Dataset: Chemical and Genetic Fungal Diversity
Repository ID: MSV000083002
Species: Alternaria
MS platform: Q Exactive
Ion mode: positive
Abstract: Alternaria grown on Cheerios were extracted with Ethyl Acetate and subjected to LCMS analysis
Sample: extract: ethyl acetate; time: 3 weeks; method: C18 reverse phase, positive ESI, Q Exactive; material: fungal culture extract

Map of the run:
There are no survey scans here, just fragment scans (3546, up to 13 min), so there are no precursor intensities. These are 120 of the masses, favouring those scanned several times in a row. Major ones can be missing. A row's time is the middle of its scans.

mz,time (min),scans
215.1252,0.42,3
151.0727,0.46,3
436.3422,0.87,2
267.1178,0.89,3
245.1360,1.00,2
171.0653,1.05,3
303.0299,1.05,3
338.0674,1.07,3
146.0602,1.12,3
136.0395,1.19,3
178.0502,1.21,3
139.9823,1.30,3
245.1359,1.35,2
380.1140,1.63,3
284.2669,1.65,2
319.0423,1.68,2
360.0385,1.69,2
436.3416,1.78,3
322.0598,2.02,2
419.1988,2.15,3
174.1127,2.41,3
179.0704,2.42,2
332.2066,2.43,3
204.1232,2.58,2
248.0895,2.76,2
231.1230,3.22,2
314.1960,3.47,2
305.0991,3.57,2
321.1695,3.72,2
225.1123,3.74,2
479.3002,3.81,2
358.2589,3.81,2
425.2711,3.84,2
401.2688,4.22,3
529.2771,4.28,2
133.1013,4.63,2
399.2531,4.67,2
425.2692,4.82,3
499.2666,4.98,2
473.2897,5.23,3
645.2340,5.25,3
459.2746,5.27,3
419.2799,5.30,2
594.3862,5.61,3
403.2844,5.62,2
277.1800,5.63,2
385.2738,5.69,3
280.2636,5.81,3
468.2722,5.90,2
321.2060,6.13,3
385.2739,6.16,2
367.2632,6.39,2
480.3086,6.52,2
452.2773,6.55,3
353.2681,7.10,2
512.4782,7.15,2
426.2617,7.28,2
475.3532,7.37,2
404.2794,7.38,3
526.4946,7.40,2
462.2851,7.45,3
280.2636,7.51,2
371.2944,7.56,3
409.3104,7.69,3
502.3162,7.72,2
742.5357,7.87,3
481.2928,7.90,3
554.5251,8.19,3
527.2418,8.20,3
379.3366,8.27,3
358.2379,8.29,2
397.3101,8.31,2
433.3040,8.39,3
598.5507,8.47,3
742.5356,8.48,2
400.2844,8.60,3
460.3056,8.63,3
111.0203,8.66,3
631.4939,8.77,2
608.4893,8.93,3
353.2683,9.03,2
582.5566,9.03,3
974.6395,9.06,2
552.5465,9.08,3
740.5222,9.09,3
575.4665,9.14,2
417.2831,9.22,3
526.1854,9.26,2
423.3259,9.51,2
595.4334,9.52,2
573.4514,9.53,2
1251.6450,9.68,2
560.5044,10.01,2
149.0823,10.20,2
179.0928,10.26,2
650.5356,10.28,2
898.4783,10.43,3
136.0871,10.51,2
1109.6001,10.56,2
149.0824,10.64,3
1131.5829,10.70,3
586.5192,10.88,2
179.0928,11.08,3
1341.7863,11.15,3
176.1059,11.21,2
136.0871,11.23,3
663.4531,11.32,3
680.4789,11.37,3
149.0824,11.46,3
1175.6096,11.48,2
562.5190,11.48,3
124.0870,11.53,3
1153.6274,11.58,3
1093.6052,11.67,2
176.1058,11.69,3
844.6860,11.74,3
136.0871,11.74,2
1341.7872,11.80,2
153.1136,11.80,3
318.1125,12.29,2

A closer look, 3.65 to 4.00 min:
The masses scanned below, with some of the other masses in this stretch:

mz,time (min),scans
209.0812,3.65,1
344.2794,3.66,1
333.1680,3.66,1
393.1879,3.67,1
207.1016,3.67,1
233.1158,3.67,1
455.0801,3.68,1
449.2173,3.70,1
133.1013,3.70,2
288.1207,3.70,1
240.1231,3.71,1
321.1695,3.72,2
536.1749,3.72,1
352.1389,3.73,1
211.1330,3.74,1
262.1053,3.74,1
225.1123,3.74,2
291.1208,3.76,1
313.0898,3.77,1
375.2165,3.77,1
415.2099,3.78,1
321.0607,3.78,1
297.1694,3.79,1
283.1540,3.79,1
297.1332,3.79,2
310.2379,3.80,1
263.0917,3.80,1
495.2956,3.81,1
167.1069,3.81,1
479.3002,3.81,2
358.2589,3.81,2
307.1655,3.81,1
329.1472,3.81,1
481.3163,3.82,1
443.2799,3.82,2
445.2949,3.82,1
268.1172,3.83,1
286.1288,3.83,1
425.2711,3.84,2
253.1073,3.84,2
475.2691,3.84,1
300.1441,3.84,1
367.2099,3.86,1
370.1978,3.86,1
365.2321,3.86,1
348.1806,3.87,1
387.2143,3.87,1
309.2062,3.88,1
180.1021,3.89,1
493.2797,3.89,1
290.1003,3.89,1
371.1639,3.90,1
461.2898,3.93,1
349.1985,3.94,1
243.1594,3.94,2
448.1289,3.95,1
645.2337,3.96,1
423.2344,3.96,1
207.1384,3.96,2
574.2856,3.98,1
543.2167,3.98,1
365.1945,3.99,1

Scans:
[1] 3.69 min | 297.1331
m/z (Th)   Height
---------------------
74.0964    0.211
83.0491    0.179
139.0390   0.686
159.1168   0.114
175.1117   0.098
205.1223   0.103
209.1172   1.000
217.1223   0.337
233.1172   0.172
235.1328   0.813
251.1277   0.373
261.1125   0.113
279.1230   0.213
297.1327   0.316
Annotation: Ion C15H21O6+, likely [M+H]+ of C15H20O6; structure open.
Peak assignments: 83.0491 C5H7O+; 139.0390 C7H7O3+; 159.1168 C12H15+; 175.1117 C12H15O+; 205.1223 C13H17O2+; 209.1172 C12H17O3+; 217.1223 C14H17O2+; 233.1172 C14H17O3+; 235.1328 C14H19O3+; 251.1277 C14H19O4+; 261.1125 C15H17O4+; 279.1230 C15H19O5+; 297.1327 precursor

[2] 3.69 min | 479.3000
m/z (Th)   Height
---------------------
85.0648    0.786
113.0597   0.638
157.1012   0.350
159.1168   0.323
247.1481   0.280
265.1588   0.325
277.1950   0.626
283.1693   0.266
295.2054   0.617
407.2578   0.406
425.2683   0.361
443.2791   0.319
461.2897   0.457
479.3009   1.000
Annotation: Ion C27H43O7+, likely [M+H]+ of C27H42O7; structure open. Likely class: Steroids and steroid derivatives.
Peak assignments: 85.0648 C5H9O+; 113.0597 C6H9O2+; 157.1012 C12H13+; 159.1168 C12H15+; 247.1481 C19H19+; 407.2578 C27H35O3+; 425.2683 C27H37O4+; 443.2791 C27H39O5+; 461.2897 C27H41O6+; 479.3009 precursor

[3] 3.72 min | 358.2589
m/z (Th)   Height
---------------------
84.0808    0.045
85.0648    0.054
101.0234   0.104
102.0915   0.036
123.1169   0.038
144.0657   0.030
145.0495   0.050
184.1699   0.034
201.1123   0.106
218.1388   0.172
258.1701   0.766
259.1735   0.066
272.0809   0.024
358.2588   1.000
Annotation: Ion C19H36NO5+, likely [M+H]+ of C19H35NO5; structure open.
Peak assignments: 84.0808 C5H10N+; 85.0648 C5H9O+; 101.0234 C4H5O3+; 102.0915 C5H12NO+; 123.1169 C9H15+; 145.0495 C6H9O4+; 184.1699 C11H22NO+; 201.1123 C10H17O4+; 218.1388 C10H20NO4+; 258.1701 C13H24NO4+; 358.2588 precursor
Structure candidates for C19H35NO5 [M+H]+, most likely first: CCCCOC(=O)CCC(=O)OCCN1C(C)(C)CC(O)CC1(C)C (in silico) 20%; CC(C)COC(=O)CCC(=O)OCCN1C(C)(C)CC(O)CC1(C)C (in silico) 3%; something else 77%

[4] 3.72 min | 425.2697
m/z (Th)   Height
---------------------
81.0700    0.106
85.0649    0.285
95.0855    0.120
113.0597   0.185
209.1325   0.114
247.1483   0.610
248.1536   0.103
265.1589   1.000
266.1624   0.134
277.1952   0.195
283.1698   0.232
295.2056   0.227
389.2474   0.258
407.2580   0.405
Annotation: Candidate ion formulas, none certain: C27H37O4+, score 0.76. Under C27H37O4+: assigned ions: 407.2580 C27H35O3+, 389.2474 C27H33O2+, 295.2056 C21H27O+, 283.1698 C19H23O2+, 277.1952 C21H25+, 265.1589 C19H21O+, 247.1483 C19H19+, 209.1325 C16H17+, 113.0597 C6H9O2+, 95.0855 C7H11+, 85.0649 C5H9O+, 81.0700 C6H9+. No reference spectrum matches.

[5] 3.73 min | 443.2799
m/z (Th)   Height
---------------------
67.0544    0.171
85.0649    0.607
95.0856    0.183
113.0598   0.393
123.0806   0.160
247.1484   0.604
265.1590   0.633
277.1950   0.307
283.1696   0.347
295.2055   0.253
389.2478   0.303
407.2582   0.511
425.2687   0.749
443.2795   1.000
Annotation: Tentative composition C27H39O5+. This ion alone may not settle the call.
Peak assignments: 67.0544 C5H7+; 85.0649 C5H9O+; 95.0856 C7H11+; 113.0598 C6H9O2+; 123.0806 C8H11O+; 265.1590 C19H21O+; 277.1950 C21H25+; 283.1696 C19H23O2+; 295.2055 C21H27O+; 389.2478 C27H33O2+; 407.2582 C27H35O3+; 425.2687 C27H37O4+; 443.2795 precursor

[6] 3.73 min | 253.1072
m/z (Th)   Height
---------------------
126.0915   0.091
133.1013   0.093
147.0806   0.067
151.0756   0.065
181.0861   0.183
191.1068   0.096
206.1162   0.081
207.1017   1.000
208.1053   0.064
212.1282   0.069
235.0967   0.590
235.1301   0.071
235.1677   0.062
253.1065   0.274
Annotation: Ion C13H17O5+, likely [M+H]+ of C13H16O5; structure open.
Peak assignments: 133.1013 C10H13+; 147.0806 C10H11O+; 151.0756 C9H11O2+; 181.0861 C10H13O3+; 191.1068 C12H15O2+; 207.1017 C12H15O3+; 235.0967 C13H15O4+; 253.1065 precursor

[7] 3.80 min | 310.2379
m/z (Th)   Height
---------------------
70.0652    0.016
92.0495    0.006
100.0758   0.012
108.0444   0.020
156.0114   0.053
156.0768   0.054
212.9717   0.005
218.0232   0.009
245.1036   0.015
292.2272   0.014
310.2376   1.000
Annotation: Composition C18H32NO3+; not identified further. A better scan would help confirm this.

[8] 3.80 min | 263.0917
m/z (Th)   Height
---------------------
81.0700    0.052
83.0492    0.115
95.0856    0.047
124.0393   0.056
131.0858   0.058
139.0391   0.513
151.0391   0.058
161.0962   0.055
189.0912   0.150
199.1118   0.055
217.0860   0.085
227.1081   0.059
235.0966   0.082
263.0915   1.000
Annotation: Composition C14H15O5+; not identified further.
Peak assignments: 81.0700 C6H9+; 83.0492 C5H7O+; 95.0856 C7H11+; 131.0858 C10H11+; 139.0391 C7H7O3+; 151.0391 C8H7O3+; 161.0962 C11H13O+; 189.0912 C12H13O2+; 217.0860 C13H13O3+; 235.0966 C13H15O4+; 263.0915 precursor

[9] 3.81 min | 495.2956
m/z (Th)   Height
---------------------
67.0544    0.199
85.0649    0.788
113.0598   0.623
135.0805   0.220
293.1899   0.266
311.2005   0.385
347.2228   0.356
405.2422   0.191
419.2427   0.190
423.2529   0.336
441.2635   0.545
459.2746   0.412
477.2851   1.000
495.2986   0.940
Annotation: Neutral losses: H2O to 477.2851, 2 H2O to 459.2746, 3 H2O to 441.2635. Small ions: 135.0805 C9H11O+, 113.0598 C6H9O2+, 85.0649 C5H9O+, 67.0544 C5H7+. Candidate ion formulas, none certain: C28H39N4O4+, score 0.17. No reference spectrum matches.

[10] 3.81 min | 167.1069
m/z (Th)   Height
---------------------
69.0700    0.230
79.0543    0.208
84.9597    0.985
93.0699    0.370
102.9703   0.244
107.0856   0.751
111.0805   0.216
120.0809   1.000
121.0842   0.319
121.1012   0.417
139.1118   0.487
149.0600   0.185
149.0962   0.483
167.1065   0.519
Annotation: Neutral losses: H2O to 149.0962, CO to 139.1118, C2H4O2 to 107.0856. Small ions: 149.0962 C10H13O+, 139.1118 C9H15O+, 120.0809 C8H10N+, 111.0805 C7H11O+, 107.0856 C8H11+, 93.0699 C7H9+, 79.0543 C6H7+, 69.0700 C5H9+. No confident formula. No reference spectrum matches.

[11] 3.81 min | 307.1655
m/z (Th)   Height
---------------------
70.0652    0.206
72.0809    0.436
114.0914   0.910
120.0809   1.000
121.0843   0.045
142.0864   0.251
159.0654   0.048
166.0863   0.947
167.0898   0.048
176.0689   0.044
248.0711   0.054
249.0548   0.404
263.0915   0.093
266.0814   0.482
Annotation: [M+H]+ of C16H22N2O4; a weak lead is Acetyl-valyl-phenylalanine, CC(=O)NC(C(=O)NC(Cc1ccccc1)C(=O)O)C(C)C or something close to it. Likely class: Carboxylic acids and derivatives.
Peak assignments: 70.0652 C4H8N+; 72.0809 C4H10N+; 114.0914 C6H12NO+; 120.0809 C8H10N+; 142.0864 C7H12NO2+; 159.0654 C7H11O4+; 166.0863 C9H12NO2+

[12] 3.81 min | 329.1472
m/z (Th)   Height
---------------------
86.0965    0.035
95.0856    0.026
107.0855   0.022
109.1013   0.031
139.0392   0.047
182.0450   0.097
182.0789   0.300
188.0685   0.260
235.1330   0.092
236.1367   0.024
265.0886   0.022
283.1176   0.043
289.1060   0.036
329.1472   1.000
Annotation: Appears at about the same time as scan 11, and the two masses fit one molecule, C16H22N2O4, as [M+H]+ there and [M+Na]+ here. So this ion is probably C16H22N2NaO4+.
Peak assignments: 86.0965 C5H12N+; 95.0856 C7H11+; 107.0855 C8H11+; 109.1013 C8H13+; 139.0392 C7H7O3+; 182.0450 C8H8NO4+; 182.0789 C7H13NNaO3+; 188.0685 C9H11NNaO2+; 235.1330 C14H19O3+; 283.1176 C15H18NNaO3+•; 329.1472 precursor

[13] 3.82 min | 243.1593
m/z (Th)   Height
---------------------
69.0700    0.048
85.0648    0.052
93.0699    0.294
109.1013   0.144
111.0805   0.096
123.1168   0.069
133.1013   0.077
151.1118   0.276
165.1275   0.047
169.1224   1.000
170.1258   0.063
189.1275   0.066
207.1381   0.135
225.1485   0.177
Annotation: Ion C13H23O4+, likely [M+H]+ of C13H22O4; structure open.
Peak assignments: 69.0700 C5H9+; 85.0648 C5H9O+; 93.0699 C7H9+; 109.1013 C8H13+; 111.0805 C7H11O+; 123.1168 C9H15+; 133.1013 C10H13+; 151.1118 C10H15O+; 165.1275 C11H17O+; 169.1224 C10H17O2+; 189.1275 C13H17O+; 207.1381 C13H19O2+; 225.1485 C13H21O3+

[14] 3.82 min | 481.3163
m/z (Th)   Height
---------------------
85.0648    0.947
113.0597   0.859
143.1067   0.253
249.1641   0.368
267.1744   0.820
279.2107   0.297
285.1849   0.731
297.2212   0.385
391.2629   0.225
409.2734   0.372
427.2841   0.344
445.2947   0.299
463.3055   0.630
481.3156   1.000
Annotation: Ion C27H45O7+, likely [M+H]+ of C27H44O7; structure open. Likely class: Steroids and steroid derivatives.
Peak assignments: 85.0648 C5H9O+; 113.0597 C6H9O2+; 143.1067 C8H15O2+; 249.1641 C19H21+; 391.2629 C27H35O2+; 409.2734 C27H37O3+; 427.2841 C27H39O4+; 445.2947 C27H41O5+; 463.3055 C27H43O6+; 481.3156 precursor

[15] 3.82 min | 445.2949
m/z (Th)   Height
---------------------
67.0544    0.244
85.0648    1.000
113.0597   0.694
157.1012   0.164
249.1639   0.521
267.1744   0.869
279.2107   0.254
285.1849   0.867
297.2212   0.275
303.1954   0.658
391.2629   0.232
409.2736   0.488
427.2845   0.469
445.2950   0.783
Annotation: Comes out with scan 14, and the two masses fit one molecule, C27H44O7, as [M+H]+ there and [M+H-2H2O]+ here. The ion is then C27H41O5+.
Peak assignments: 67.0544 C5H7+; 85.0648 C5H9O+; 113.0597 C6H9O2+; 157.1012 C12H13+; 267.1744 C19H23O+; 279.2107 C21H27+; 285.1849 C19H25O2+; 297.2212 C21H29O+; 303.1954 C19H27O3+; 391.2629 C27H35O2+; 409.2736 C27H37O3+; 427.2845 C27H39O4+; 445.2950 precursor

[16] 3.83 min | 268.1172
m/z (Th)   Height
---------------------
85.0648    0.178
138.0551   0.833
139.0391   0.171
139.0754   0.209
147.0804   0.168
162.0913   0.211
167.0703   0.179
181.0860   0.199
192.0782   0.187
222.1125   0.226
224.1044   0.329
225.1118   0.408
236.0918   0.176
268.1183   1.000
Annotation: Ion C13H18NO5+, likely [M+H]+ of C13H17NO5; structure open. A better scan would help confirm this.
Peak assignments: 85.0648 C5H9O+; 138.0551 C7H8NO2+; 139.0391 C7H7O3+; 139.0754 C8H11O2+; 147.0804 C10H11O+; 162.0913 C10H12NO+; 167.0703 C9H11O3+; 181.0860 C10H13O3+; 192.0782 C11H12O3+•; 222.1125 C12H16NO3+; 224.1044 C12H16O4+•; 225.1118 C12H17O4+; 236.0918 C12H14NO4+; 268.1183 precursor
Structure candidates for C13H17NO5 [M+H]+, most likely first: CC(=O)OCc1ccc(C=O)n1CCCCC(=O)O (in silico) 7%; CC(=O)OCC(=O)c1cccn1CC(C)OC(C)=O 3%; something else 90%

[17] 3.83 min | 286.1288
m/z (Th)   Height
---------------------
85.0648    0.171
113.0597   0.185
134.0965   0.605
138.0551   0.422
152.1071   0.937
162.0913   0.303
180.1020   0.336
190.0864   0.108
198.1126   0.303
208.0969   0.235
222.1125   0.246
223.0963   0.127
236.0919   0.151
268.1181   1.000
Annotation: Ion C13H20NO6+, likely [M+H]+ of C13H19NO6; structure open.
Peak assignments: 85.0648 C5H9O+; 113.0597 C6H9O2+; 134.0965 C9H12N+; 138.0551 C7H8NO2+; 152.1071 C9H14NO+; 162.0913 C10H12NO+; 180.1020 C10H14NO2+; 190.0864 C11H12NO2+; 198.1126 C10H16NO3+; 208.0969 C11H14NO3+; 222.1125 C12H16NO3+; 223.0963 C12H15O4+; 236.0919 C12H14NO4+; 268.1181 C13H18NO5+

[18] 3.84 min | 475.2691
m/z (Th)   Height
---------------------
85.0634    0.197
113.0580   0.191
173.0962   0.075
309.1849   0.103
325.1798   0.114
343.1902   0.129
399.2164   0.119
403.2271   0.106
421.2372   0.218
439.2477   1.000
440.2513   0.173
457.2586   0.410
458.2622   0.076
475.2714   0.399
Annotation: Composition C27H39O7+; not identified further.
Peak assignments: 173.0962 C12H13O+; 309.1849 C21H25O2+; 325.1798 C21H25O3+; 343.1902 C21H27O4+; 399.2164 C24H31O5+; 403.2271 C27H31O3+; 421.2372 C27H33O4+; 439.2477 C27H35O5+; 457.2586 C27H37O6+; 475.2714 precursor

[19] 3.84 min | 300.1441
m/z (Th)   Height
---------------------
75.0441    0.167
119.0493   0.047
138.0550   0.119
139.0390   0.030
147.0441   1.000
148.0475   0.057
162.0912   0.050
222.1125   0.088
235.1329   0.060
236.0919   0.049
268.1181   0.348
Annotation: Ion C14H22NO6+, likely [M+H]+ of C14H21NO6; structure open.
Peak assignments: 75.0441 C3H7O2+; 119.0493 C8H7O+; 138.0550 C7H8NO2+; 147.0441 C9H7O2+; 162.0912 C10H12NO+; 222.1125 C12H16NO3+; 236.0919 C12H14NO4+; 268.1181 C13H18NO5+

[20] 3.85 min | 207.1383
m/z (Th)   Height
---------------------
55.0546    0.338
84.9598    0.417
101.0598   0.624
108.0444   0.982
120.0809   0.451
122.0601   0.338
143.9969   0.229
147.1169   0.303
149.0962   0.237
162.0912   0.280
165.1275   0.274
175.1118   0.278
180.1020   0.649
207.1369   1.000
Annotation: Neutral losses: CH4O to 175.1118, C2H2O to 165.1275, C2H4O2 to 147.1169. Small ions: 165.1275 C11H17O+, 149.0962 C10H13O+, 147.1169 C11H15+, 101.0598 C5H9O2+, 55.0546 C4H7+. No confident formula. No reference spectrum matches.

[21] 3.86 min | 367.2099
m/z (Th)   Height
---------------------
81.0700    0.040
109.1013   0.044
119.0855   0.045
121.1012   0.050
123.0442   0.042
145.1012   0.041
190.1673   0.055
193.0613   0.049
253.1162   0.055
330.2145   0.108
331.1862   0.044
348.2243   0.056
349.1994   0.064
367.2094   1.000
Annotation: Neutral losses: H2O to 349.1994. Small ions: 145.1012 C11H13+, 123.0442 C7H7O2+, 119.0855 C9H11+, 109.1013 C8H13+, 81.0700 C6H9+. No confident formula. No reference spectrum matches.

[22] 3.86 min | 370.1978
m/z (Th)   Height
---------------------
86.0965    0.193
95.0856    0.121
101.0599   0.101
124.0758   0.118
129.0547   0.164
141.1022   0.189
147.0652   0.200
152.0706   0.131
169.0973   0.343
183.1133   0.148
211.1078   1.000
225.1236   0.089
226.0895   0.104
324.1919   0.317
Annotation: Ion C17H28N3O6+, likely [M+H]+ of C17H27N3O6; structure open. Likely class: Carboxylic acids and derivatives.
Peak assignments: 86.0965 C5H12N+; 95.0856 C7H11+; 101.0599 C5H9O2+; 124.0758 C7H10NO+; 129.0547 C6H9O3+; 141.1022 C7H13N2O+; 147.0652 C6H11O4+; 152.0706 C8H10NO2+; 169.0973 C8H13N2O2+; 183.1133 C9H15N2O2+; 211.1078 C10H15N2O3+; 225.1236 C11H17N2O3+; 324.1919 C16H26N3O4+

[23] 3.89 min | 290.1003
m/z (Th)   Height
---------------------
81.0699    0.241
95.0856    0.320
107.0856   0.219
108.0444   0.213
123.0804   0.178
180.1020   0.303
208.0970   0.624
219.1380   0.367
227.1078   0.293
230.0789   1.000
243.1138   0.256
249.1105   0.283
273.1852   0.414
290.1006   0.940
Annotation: Comes out with scan 16, and the two masses fit one molecule, C13H17NO5, as [M+H]+ there and [M+Na]+ here. The ion is then C13H17NNaO5+.
Peak assignments: 81.0699 C6H9+; 95.0856 C7H11+; 107.0856 C8H11+; 108.0444 C6H6NO+; 123.0804 C8H11O+; 180.1020 C10H14NO2+; 208.0970 C11H14NO3+; 230.0789 C11H13NNaO3+; 290.1006 precursor

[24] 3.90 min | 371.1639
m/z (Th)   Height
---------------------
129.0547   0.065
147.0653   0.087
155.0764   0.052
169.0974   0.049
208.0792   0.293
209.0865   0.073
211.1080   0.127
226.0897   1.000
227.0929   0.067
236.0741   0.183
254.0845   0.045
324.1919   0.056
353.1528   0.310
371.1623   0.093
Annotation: Neutral losses: H2O to 353.1528. Candidate ion formulas, none certain: C17H27N2O5S+, score 0.69. If right, neutral C17H26N2O5S, [M+H]+. Under C17H27N2O5S+: assigned ions: 353.1528 C17H25N2O4S+, 254.0845 C12H16NO3S+, 236.0741 C12H14NO2S+, 226.0897 C11H16NO2S+, 211.1080 C10H15N2O3+, 208.0792 C11H14NOS+, 169.0974 C8H13N2O2+, 147.0653 C6H11O4+, 129.0547 C6H9O3+. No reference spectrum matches.

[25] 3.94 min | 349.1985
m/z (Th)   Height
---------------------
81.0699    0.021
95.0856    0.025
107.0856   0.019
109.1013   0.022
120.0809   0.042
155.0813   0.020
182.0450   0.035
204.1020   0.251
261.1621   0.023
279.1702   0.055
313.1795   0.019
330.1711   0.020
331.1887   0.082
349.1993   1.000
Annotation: Neutral losses: H2O to 331.1887. Small ions: 155.0813 C7H11N2O2+, 120.0809 C8H10N+, 109.1013 C8H13+, 107.0856 C8H11+, 95.0856 C7H11+, 81.0699 C6H9+. Candidate ion formulas, none certain: C16H25N6O3+, score 0.32. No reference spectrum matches.

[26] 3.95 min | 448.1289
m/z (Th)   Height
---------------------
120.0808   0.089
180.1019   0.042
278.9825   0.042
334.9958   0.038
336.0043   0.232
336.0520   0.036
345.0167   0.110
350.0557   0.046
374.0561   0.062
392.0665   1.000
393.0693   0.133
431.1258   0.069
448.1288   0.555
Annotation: Reads as metal adduct ion.

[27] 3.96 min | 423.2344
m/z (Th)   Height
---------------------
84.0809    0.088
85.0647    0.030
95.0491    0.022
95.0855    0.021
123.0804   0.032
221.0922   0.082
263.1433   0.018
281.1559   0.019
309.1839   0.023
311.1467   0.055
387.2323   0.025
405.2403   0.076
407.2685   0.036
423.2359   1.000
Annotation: Small ions: 123.0804 C8H11O+, 95.0855 C7H11+, 95.0491 C6H7O+, 85.0647 C5H9O+, 84.0809 C5H10N+. No confident formula. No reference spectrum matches.

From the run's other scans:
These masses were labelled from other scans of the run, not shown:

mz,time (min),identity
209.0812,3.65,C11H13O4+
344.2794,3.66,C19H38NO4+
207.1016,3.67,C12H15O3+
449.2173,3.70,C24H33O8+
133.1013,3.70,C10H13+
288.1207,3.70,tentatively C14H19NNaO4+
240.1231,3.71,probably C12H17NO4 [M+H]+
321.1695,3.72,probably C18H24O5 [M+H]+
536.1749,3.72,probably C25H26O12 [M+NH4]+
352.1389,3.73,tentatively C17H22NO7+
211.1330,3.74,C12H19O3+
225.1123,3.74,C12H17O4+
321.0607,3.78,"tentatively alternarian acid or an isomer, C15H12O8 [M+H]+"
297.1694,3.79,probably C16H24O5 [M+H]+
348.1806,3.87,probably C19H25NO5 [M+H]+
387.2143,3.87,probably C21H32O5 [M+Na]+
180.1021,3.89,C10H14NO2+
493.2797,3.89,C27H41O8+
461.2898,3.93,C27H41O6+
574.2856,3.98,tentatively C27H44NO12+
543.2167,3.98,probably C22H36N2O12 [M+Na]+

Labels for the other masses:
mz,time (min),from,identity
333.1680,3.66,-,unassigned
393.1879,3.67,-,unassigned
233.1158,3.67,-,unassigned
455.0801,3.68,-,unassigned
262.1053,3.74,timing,probably [M+Na]+ of the molecule that gives 240.1231 (C12H17NO4)
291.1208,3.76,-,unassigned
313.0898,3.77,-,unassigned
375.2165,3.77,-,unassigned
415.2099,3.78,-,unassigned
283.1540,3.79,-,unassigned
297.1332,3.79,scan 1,probably C15H20O6 [M+H]+
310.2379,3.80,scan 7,probably C18H32NO3+
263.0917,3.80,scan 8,C14H15O5+
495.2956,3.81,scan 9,unassigned
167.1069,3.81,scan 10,unassigned
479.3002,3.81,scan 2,probably C27H42O7 [M+H]+
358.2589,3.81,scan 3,probably C19H35NO5 [M+H]+
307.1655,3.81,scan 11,"tentatively Acetyl-valyl-phenylalanine or an isomer, C16H22N2O4 [M+H]+"
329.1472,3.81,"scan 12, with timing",probably [M+Na]+ of the molecule that gives 307.1655 (tentatively Acetyl-valyl-phenylalanine or an isomer)
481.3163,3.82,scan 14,probably C27H44O7 [M+H]+
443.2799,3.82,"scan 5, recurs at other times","tentatively C27H39O5+ (perhaps background, or a peak's tail)"
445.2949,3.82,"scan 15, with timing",probably [M+H-2H2O]+ of the molecule that gives 481.3163 (C27H44O7)
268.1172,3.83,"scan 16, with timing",probably [M+H-H2O]+ of the molecule that gives 286.1288 (C13H19NO6)
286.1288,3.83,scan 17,probably C13H19NO6 [M+H]+
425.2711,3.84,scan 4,unassigned
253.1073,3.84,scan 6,probably C13H16O5 [M+H]+
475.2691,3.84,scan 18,C27H39O7+
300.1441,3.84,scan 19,probably C14H21NO6 [M+H]+
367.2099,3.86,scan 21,unassigned
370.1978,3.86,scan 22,probably C17H27N3O6 [M+H]+
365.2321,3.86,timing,probably [M+H]+ of the molecule that gives 387.2143 (C21H32O5)
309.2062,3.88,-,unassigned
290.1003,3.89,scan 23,tentatively C13H17NNaO5+
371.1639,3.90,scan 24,unassigned
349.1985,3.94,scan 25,unassigned
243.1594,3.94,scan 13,probably C13H22O4 [M+H]+
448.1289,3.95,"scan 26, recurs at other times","probably a metal adduct ion (perhaps background, or a peak's tail)"
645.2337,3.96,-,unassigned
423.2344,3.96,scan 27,unassigned
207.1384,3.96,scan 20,unassigned
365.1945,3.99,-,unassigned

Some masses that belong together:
- At 3.71 min, 2 masses probably come from one molecule, C12H17NO4: 240.1231 [M+H]+ and 262.1053 [M+Na]+.
- At 3.81 min, 2 masses probably come from one molecule, tentatively Acetyl-valyl-phenylalanine or an isomer (C16H22N2O4): 307.1655 [M+H]+ and 329.1472 [M+Na]+.
- At 3.82 min, 2 masses probably come from one molecule, C27H44O7: 481.3163 [M+H]+ and 445.2949 [M+H-2H2O]+.
- At 3.83 min, 2 masses probably come from one molecule, C13H19NO6: 286.1288 [M+H]+ and 268.1172 [M+H-H2O]+.
- At 3.87 min, 2 masses probably come from one molecule, C21H32O5: 387.2143 [M+Na]+ and 365.2321 [M+H]+.